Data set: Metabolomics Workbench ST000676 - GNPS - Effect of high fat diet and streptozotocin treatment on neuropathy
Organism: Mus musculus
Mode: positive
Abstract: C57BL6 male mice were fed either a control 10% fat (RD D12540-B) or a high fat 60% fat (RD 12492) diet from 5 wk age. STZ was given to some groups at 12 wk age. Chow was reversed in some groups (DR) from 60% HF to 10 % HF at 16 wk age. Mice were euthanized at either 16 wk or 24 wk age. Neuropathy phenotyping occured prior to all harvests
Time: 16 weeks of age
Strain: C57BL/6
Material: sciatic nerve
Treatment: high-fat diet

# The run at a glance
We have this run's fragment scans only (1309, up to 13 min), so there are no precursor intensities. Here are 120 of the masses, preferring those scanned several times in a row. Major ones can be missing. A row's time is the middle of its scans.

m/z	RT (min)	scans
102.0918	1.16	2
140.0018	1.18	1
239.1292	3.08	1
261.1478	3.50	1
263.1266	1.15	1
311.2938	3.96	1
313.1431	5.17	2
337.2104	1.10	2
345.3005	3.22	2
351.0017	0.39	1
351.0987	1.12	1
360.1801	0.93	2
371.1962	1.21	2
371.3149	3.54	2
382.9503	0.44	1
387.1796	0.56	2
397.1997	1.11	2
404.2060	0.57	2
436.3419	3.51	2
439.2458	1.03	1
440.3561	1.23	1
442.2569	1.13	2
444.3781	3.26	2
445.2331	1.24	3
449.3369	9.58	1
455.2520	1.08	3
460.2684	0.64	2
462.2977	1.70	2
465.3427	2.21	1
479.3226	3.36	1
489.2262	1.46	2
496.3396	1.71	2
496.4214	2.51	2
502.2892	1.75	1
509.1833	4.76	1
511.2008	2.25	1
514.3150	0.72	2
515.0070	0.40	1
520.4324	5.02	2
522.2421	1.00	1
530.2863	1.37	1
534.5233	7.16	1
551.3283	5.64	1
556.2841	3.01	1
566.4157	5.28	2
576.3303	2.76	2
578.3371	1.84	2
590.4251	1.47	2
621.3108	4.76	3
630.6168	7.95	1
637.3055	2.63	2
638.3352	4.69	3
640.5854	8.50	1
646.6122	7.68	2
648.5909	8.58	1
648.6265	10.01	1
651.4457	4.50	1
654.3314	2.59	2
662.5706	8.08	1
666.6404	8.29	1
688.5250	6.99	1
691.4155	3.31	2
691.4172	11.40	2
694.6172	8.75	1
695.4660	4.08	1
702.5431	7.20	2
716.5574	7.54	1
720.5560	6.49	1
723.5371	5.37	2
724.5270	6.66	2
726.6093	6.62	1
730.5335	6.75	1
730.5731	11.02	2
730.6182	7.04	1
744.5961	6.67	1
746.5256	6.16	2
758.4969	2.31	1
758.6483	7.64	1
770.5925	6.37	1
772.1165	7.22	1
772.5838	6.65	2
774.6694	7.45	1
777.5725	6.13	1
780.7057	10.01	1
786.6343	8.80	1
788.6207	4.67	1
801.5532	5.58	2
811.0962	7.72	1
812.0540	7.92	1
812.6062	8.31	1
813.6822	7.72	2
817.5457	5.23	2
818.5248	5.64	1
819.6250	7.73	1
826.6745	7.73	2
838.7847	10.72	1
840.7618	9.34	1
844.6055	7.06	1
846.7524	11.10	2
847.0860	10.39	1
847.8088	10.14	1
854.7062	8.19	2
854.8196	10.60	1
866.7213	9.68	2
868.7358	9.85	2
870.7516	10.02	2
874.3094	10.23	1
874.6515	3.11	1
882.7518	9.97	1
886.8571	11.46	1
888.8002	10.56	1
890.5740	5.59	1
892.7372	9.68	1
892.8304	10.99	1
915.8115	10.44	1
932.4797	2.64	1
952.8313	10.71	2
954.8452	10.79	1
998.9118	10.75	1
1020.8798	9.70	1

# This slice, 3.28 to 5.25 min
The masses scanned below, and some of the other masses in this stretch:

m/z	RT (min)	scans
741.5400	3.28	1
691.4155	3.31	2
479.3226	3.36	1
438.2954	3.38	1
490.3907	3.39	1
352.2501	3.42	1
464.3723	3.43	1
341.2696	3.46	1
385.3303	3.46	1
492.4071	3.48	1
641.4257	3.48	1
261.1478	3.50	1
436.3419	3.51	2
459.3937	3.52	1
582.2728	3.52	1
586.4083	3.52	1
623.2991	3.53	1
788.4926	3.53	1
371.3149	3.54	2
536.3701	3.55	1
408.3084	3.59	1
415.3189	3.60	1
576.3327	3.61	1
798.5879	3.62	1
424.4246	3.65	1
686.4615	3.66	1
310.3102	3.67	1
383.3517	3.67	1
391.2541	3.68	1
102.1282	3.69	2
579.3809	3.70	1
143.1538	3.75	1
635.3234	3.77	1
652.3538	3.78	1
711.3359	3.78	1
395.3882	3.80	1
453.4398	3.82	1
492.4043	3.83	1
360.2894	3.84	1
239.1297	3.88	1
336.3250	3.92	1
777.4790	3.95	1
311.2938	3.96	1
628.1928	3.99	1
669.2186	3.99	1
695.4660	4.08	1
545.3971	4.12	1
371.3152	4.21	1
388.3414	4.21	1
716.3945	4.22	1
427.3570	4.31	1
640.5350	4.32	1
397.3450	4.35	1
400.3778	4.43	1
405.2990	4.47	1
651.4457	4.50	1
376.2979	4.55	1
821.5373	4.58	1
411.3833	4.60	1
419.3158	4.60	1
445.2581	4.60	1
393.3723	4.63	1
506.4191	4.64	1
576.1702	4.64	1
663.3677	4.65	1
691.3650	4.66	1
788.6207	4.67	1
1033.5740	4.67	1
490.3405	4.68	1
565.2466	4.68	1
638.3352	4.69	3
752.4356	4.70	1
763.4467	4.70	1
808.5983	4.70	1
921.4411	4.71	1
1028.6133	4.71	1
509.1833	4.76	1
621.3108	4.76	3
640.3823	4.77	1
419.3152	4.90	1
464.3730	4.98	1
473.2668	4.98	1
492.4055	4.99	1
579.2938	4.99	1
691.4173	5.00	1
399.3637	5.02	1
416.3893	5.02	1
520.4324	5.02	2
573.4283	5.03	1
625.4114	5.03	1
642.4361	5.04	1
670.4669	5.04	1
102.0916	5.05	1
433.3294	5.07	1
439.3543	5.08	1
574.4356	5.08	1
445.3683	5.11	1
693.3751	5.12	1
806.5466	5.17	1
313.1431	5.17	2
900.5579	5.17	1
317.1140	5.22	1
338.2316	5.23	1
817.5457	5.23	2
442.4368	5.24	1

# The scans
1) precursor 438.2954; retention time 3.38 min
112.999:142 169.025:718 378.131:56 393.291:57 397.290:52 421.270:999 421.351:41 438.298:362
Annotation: Precursor loses NH3 to 421.270. Ranked ion formulas (unconfirmed): C21H45NO6P+ 0.16.

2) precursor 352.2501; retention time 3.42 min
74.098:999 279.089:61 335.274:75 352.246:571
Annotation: The ion is C20H34NO4+. A better scan would help confirm this.
Peaks:
74.098: C4H12N+
352.246: C20H34NO4+ precursor

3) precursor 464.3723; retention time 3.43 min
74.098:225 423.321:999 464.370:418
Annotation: Best ion formula, uncertain: C28H50NO4+. A better scan would help confirm this. Much of the strong signal is not assigned to this ion.

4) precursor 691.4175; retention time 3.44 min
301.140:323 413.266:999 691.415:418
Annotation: The ion is C40H60NaO8+. A better scan would help confirm this.
Peaks:
301.140: C16H22NaO4+
691.415: C40H60NaO8+ precursor

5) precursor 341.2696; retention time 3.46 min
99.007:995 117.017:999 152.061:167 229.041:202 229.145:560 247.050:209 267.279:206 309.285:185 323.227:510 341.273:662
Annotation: [M+H]+ of C20H36O4, probably Bis(2-ethylhexyl), CCCCC(CC)COC(=O)C=CC(=O)OCC(CC)CCCC. Class: Fatty Acyls.
Chance of each structure for C20H36O4 [M+H]+:
0.73 Bis(2-ethylhexyl), CCCCC(CC)COC(=O)C=CC(=O)OCC(CC)CCCC
0.27 not listed
Peaks:
99.007: C4H3O3+
117.017: C4H5O4+
229.145: C12H21O4+ from *OC(=O)C=CC(=O)OCC(CC)CCCC

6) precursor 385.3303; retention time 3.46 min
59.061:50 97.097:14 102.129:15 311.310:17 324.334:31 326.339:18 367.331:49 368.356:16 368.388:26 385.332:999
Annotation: By mass alone: 59.061 C2H7N2+.

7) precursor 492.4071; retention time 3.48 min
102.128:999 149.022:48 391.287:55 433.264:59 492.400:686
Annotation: Best ion formula, uncertain: C30H54NO4+.
Peaks:
149.022: C8H5O3+
492.400: C30H54NO4+ precursor

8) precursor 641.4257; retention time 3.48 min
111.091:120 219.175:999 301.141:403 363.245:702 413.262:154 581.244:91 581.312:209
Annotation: Best ion formula, uncertain: C32H63N2NaO7P+. Another ion of the same compound would help confirm this.
Peaks:
111.091: C6H11N2+
219.175: C15H23O+

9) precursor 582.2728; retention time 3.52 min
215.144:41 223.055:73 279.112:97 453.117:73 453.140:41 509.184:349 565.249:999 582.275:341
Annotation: Best ion formula, uncertain: C29H46NO7P2+.
Peaks:
215.144: C15H19O+
509.184: C25H35O7P2+ (loss of C4H11N)
565.249: C29H43O7P2+ (loss of NH3)
582.275: C29H46NO7P2+ precursor

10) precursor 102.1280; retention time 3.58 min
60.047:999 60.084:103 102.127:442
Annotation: Best ion formula, uncertain: C6H16N+.

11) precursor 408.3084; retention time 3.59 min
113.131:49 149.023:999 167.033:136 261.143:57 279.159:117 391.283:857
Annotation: Likely formula C24H38O4 ([M+NH4]+, ion C24H42NO4+). Class: Benzene and substituted derivatives.
Peaks:
113.131: C8H17+
149.023: C8H5O3+
167.033: C8H7O4+
279.159: C16H23O4+ (loss of C8H19N)
391.283: C24H39O4+ (loss of NH3)

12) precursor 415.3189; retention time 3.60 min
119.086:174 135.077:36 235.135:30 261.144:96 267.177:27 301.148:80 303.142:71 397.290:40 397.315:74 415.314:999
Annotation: Best ion formula, uncertain: C27H43O3+.

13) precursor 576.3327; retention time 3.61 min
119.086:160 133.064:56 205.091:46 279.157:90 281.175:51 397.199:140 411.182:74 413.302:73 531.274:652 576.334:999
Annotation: Precursor loses C2H7N to 531.274. By mass alone: 119.086 C9H11+.

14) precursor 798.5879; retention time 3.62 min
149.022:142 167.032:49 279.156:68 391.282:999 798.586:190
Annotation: Likely formula C24H38O4 ([2M+NH4]+, ion C48H80NO8+). Class: Benzene and substituted derivatives. Another ion of the same compound would help confirm this.
Peaks:
391.282: C24H39O4+
798.586: C48H80NO8+ precursor

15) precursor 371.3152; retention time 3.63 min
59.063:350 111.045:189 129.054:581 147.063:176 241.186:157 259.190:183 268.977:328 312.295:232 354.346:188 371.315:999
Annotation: The ion is C22H43O4+. A better scan would help confirm this.

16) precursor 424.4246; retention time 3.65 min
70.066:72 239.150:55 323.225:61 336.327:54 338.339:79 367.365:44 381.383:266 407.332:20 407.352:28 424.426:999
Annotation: Ranked ion formulas (unconfirmed): C26H54N3O+ 0.08.

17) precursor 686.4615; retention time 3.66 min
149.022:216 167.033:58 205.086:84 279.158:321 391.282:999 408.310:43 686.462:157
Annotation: Best ion formula, uncertain: C40H64NO8+. Another ion of the same compound would help confirm this.
Peaks:
149.022: C8H5O3+
167.033: C8H7O4+
205.086: C12H13O3+
279.158: C16H23O4+
391.282: C24H39O4+
408.310: C24H42NO4+
686.462: C40H64NO8+ precursor

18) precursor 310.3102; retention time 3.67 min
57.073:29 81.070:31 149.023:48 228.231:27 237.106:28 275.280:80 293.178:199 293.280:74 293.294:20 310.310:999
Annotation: Best ion formula, uncertain: C20H40NO+.

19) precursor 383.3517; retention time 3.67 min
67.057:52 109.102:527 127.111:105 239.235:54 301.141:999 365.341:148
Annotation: Best ion formula, uncertain: C24H47O3+.

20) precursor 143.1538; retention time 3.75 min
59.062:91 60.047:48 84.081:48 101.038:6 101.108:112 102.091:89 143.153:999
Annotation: Best ion formula, uncertain: C8H19N2+. Another ion of the same compound would help confirm this.

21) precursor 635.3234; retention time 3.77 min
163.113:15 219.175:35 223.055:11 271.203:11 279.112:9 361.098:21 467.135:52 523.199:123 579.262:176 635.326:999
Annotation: Precursor loses C4H8 to 579.262. By mass alone: 163.113 C11H15O+.

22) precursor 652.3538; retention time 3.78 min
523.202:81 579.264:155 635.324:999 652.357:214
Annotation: Best ion formula, uncertain: C34H56NO7P2+.
Peaks:
523.202: C26H37O7P2+ (loss of C8H19N)
579.264: C30H45O7P2+ (loss of C4H11N)
635.324: C34H53O7P2+ (loss of NH3)
652.357: C34H56NO7P2+ precursor

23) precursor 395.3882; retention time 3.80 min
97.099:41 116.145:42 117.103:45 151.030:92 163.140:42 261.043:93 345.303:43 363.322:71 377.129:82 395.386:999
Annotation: Best ion formula, uncertain: C26H51O2+. A better scan would help confirm this.

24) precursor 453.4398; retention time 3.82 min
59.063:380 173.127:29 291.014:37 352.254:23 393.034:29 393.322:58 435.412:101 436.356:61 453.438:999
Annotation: Best ion formula, uncertain: C28H57N2O2+. Another ion of the same compound would help confirm this.

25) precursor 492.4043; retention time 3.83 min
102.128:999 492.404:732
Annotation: Best ion formula, uncertain: C30H54NO4+.

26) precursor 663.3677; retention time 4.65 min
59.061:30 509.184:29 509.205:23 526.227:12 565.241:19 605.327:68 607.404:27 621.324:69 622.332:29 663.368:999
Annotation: Precursor loses C3H6 to 621.324. By mass alone: 59.061 C2H7N2+.

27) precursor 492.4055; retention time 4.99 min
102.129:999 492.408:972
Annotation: Best ion formula, uncertain: C30H54NO4+. A better scan would help confirm this.
Peaks:
102.129: C6H16N+
492.408: C30H54NO4+ precursor

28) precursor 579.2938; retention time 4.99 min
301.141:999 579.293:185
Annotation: The ion is C32H44NaO8+. A better scan would help confirm this.
Peaks:
301.141: C16H22NaO4+
579.293: C32H44NaO8+ precursor

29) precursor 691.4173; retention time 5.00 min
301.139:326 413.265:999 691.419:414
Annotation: Best ion formula, uncertain: C40H60NaO8+.
Peaks:
301.139: C16H22NaO4+
691.419: C40H60NaO8+ precursor

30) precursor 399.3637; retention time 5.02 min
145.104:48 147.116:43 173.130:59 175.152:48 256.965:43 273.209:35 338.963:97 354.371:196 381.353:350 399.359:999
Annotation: Best ion formula, uncertain: C28H47O+. A better scan would help confirm this.

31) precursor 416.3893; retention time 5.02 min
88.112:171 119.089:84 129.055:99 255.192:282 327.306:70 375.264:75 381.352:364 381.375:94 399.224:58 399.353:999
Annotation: Best ion formula, uncertain: C28H50NO+. A better scan would help confirm this.

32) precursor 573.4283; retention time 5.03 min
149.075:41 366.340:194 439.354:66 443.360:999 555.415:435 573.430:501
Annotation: Likely formula C31H60N2O5S ([M+H]+, ion C31H61N2O5S+). Class: Fatty Acyls.
Chance of each structure for C31H60N2O5S [M+H]+:
0.21 CCCCCCCCCCCCCCCCCCCC(=O)SCCNC(=O)CCNC(=O)C(O)C(C)(C)CO (in silico)
0.79 not listed
Peaks:
149.075: C5H13N2OS+
555.415: C31H59N2O4S+ (loss of H2O)
573.430: C31H61N2O5S+ precursor

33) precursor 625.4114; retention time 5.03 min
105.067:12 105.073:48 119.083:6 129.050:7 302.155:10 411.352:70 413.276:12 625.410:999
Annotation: Best ion formula, uncertain: C37H58N2O4P+. Another ion of the same compound would help confirm this.
Peaks:
302.155: C21H20NO+
625.410: C37H58N2O4P+ precursor

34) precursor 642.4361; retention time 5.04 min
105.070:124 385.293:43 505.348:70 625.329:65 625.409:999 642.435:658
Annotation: Best ion formula, uncertain: C38H60NO7+.
Chance of each structure for C38H56O7 [M+NH4]+:
0.10 CCCCCCCCCCCCCCCC(=O)OCC(O)C1OC(c2ccc(C)cc2)OC2COC(c3ccc(C)cc3)OC21 (in silico)
0.90 not listed
Peaks:
105.070: C8H9+
385.293: C22H41O5+
505.348: C30H49O6+ (loss of C8H11NO)
625.409: C38H57O7+ (loss of NH3)
642.435: C38H60NO7+ precursor

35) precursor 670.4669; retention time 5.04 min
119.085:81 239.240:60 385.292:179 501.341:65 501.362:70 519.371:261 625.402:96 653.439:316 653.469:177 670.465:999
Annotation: Precursor loses NH3 to 653.439. Ranked ion formulas (unconfirmed): C35H69NNaO7S+ 0.17.

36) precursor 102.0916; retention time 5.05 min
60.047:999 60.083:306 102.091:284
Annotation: Best ion formula, uncertain: C5H12NO+.

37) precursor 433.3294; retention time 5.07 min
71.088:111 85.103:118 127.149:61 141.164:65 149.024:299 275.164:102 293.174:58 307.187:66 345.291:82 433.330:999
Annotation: Likely formula C27H44O4 ([M+H]+, ion C27H45O4+). Class: Benzene and substituted derivatives. A better scan would help confirm this.
Peaks:
141.164: C10H21+
149.024: C8H5O3+
275.164: C17H23O3+ (loss of C10H22O)
293.174: C17H25O4+ (loss of C10H20)
433.330: C27H45O4+ precursor

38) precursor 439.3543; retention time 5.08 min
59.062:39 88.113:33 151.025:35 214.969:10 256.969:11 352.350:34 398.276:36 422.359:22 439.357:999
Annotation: Best ion formula, uncertain: C28H48NaO2+. Another ion of the same compound would help confirm this.

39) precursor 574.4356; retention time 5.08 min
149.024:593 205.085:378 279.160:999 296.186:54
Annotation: Best ion formula, uncertain: C31H61N2O5S+. The selected precursor is its M+1 isotope peak.

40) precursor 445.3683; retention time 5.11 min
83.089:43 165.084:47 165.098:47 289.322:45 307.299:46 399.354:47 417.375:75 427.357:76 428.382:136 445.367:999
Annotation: Best ion formula, uncertain: C29H49O3+. A better scan would help confirm this.

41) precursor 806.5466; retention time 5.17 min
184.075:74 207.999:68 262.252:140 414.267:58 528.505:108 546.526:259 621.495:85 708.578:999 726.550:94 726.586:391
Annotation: Likely formula C42H79NO11S ([M+H]+, ion C42H80NO11S+). A better scan would help confirm this.
Peaks:
184.075: C12H10NO+
262.252: C18H32N+
546.526: C36H68NO2+
708.578: C42H78NO7+ (loss of H2O4S)
726.586: C42H80NO8+ (loss of SO3)

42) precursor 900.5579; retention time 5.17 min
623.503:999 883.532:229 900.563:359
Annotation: Likely formula C47H79O13P ([M+NH4]+, ion C47H83NO13P+). Class: Glycerophospholipids.
Peaks:
883.532: C47H80O13P+ (loss of NH3)
900.563: C47H83NO13P+ precursor

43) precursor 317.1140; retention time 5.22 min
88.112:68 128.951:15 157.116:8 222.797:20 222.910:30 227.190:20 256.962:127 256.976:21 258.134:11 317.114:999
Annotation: Best ion formula, uncertain: C16H22KO4+. Another ion of the same compound would help confirm this.

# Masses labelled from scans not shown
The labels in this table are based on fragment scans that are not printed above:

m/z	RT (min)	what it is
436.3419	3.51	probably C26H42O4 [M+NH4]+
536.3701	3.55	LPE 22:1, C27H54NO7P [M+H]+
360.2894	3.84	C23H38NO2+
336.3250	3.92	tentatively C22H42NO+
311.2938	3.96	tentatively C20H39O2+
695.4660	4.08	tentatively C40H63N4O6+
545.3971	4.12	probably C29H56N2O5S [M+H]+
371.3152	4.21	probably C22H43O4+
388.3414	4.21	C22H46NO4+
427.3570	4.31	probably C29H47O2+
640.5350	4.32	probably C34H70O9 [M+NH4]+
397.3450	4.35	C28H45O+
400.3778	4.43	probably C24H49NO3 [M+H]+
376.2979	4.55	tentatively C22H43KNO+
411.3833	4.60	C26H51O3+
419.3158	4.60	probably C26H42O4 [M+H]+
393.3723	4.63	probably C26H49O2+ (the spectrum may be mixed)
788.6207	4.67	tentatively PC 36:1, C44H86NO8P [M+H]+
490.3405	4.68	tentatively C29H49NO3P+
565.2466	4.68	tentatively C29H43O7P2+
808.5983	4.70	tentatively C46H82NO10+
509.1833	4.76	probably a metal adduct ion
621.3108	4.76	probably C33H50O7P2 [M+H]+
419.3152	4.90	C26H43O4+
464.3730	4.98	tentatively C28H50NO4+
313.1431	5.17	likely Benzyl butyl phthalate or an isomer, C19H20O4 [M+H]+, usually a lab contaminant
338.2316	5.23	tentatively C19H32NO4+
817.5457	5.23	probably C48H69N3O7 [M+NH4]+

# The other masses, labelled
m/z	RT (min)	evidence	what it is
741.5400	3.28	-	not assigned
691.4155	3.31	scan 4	probably C40H60NaO8+
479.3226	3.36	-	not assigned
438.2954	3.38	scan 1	not assigned
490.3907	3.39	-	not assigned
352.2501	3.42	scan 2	probably C20H34NO4+
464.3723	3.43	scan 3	tentatively C28H50NO4+ (the spectrum may be mixed)
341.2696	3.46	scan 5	likely Bis(2-ethylhexyl), C20H36O4 [M+H]+, usually a lab contaminant
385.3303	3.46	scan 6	not assigned
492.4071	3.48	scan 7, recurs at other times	tentatively C30H54NO4+ (perhaps background, or a peak's tail)
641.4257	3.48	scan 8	tentatively C32H63N2NaO7P+
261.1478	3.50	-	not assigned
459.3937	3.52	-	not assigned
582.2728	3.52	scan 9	tentatively C29H46NO7P2+
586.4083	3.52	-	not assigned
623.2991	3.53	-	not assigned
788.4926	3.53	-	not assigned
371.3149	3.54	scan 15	probably C22H43O4+
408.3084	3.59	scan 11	probably C24H38O4 [M+NH4]+
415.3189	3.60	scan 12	tentatively C27H43O3+
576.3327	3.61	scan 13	not assigned
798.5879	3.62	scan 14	probably C24H38O4 [2M+NH4]+
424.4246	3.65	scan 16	not assigned
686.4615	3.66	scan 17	tentatively C40H64NO8+
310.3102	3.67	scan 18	tentatively C20H40NO+
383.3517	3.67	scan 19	tentatively C24H47O3+
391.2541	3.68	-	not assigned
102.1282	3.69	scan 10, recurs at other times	tentatively C6H16N+ (perhaps background, or a peak's tail)
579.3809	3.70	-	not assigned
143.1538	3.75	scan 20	tentatively C8H19N2+
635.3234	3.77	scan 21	not assigned
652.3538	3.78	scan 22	tentatively C34H56NO7P2+
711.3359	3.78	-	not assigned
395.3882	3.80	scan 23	tentatively C26H51O2+
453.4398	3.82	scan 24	tentatively C28H57N2O2+
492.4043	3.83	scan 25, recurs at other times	tentatively C30H54NO4+ (perhaps background, or a peak's tail)
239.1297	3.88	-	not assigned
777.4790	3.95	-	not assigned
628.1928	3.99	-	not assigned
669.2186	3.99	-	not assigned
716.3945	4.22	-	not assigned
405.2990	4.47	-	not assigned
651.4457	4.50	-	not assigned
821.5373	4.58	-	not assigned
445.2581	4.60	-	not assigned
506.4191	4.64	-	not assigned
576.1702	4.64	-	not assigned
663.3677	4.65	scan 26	not assigned
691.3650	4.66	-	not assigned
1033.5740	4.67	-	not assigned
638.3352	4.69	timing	probably [M+NH4]+ of the molecule that gives 621.3108 (C33H50O7P2)
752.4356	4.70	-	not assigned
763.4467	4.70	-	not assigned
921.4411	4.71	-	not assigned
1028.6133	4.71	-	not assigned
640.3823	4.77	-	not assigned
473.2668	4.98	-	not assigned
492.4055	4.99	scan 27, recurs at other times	tentatively C30H54NO4+ (perhaps background, or a peak's tail)
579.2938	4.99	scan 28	probably C32H44NaO8+
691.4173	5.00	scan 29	tentatively C40H60NaO8+
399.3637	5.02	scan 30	tentatively C28H47O+
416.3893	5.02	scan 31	tentatively C28H50NO+
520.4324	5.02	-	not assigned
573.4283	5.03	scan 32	probably C31H60N2O5S [M+H]+
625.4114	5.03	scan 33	tentatively C37H58N2O4P+
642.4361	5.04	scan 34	tentatively C38H60NO7+
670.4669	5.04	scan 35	not assigned
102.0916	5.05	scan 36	tentatively C5H12NO+
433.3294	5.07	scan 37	probably C27H44O4 [M+H]+
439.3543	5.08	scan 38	tentatively C28H48NaO2+
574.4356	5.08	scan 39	perhaps an isotope peak of C31H61N2O5S+
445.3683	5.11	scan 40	tentatively C29H49O3+
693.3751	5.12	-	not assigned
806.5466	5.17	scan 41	probably C42H79NO11S [M+H]+
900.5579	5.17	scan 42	probably C47H79O13P [M+NH4]+
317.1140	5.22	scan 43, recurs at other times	tentatively C16H22KO4+ (perhaps background, or a peak's tail)
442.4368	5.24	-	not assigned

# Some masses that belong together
- At 4.76 min, 2 masses probably come from one molecule, C33H50O7P2: 621.3108 [M+H]+ and 638.3352 [M+NH4]+.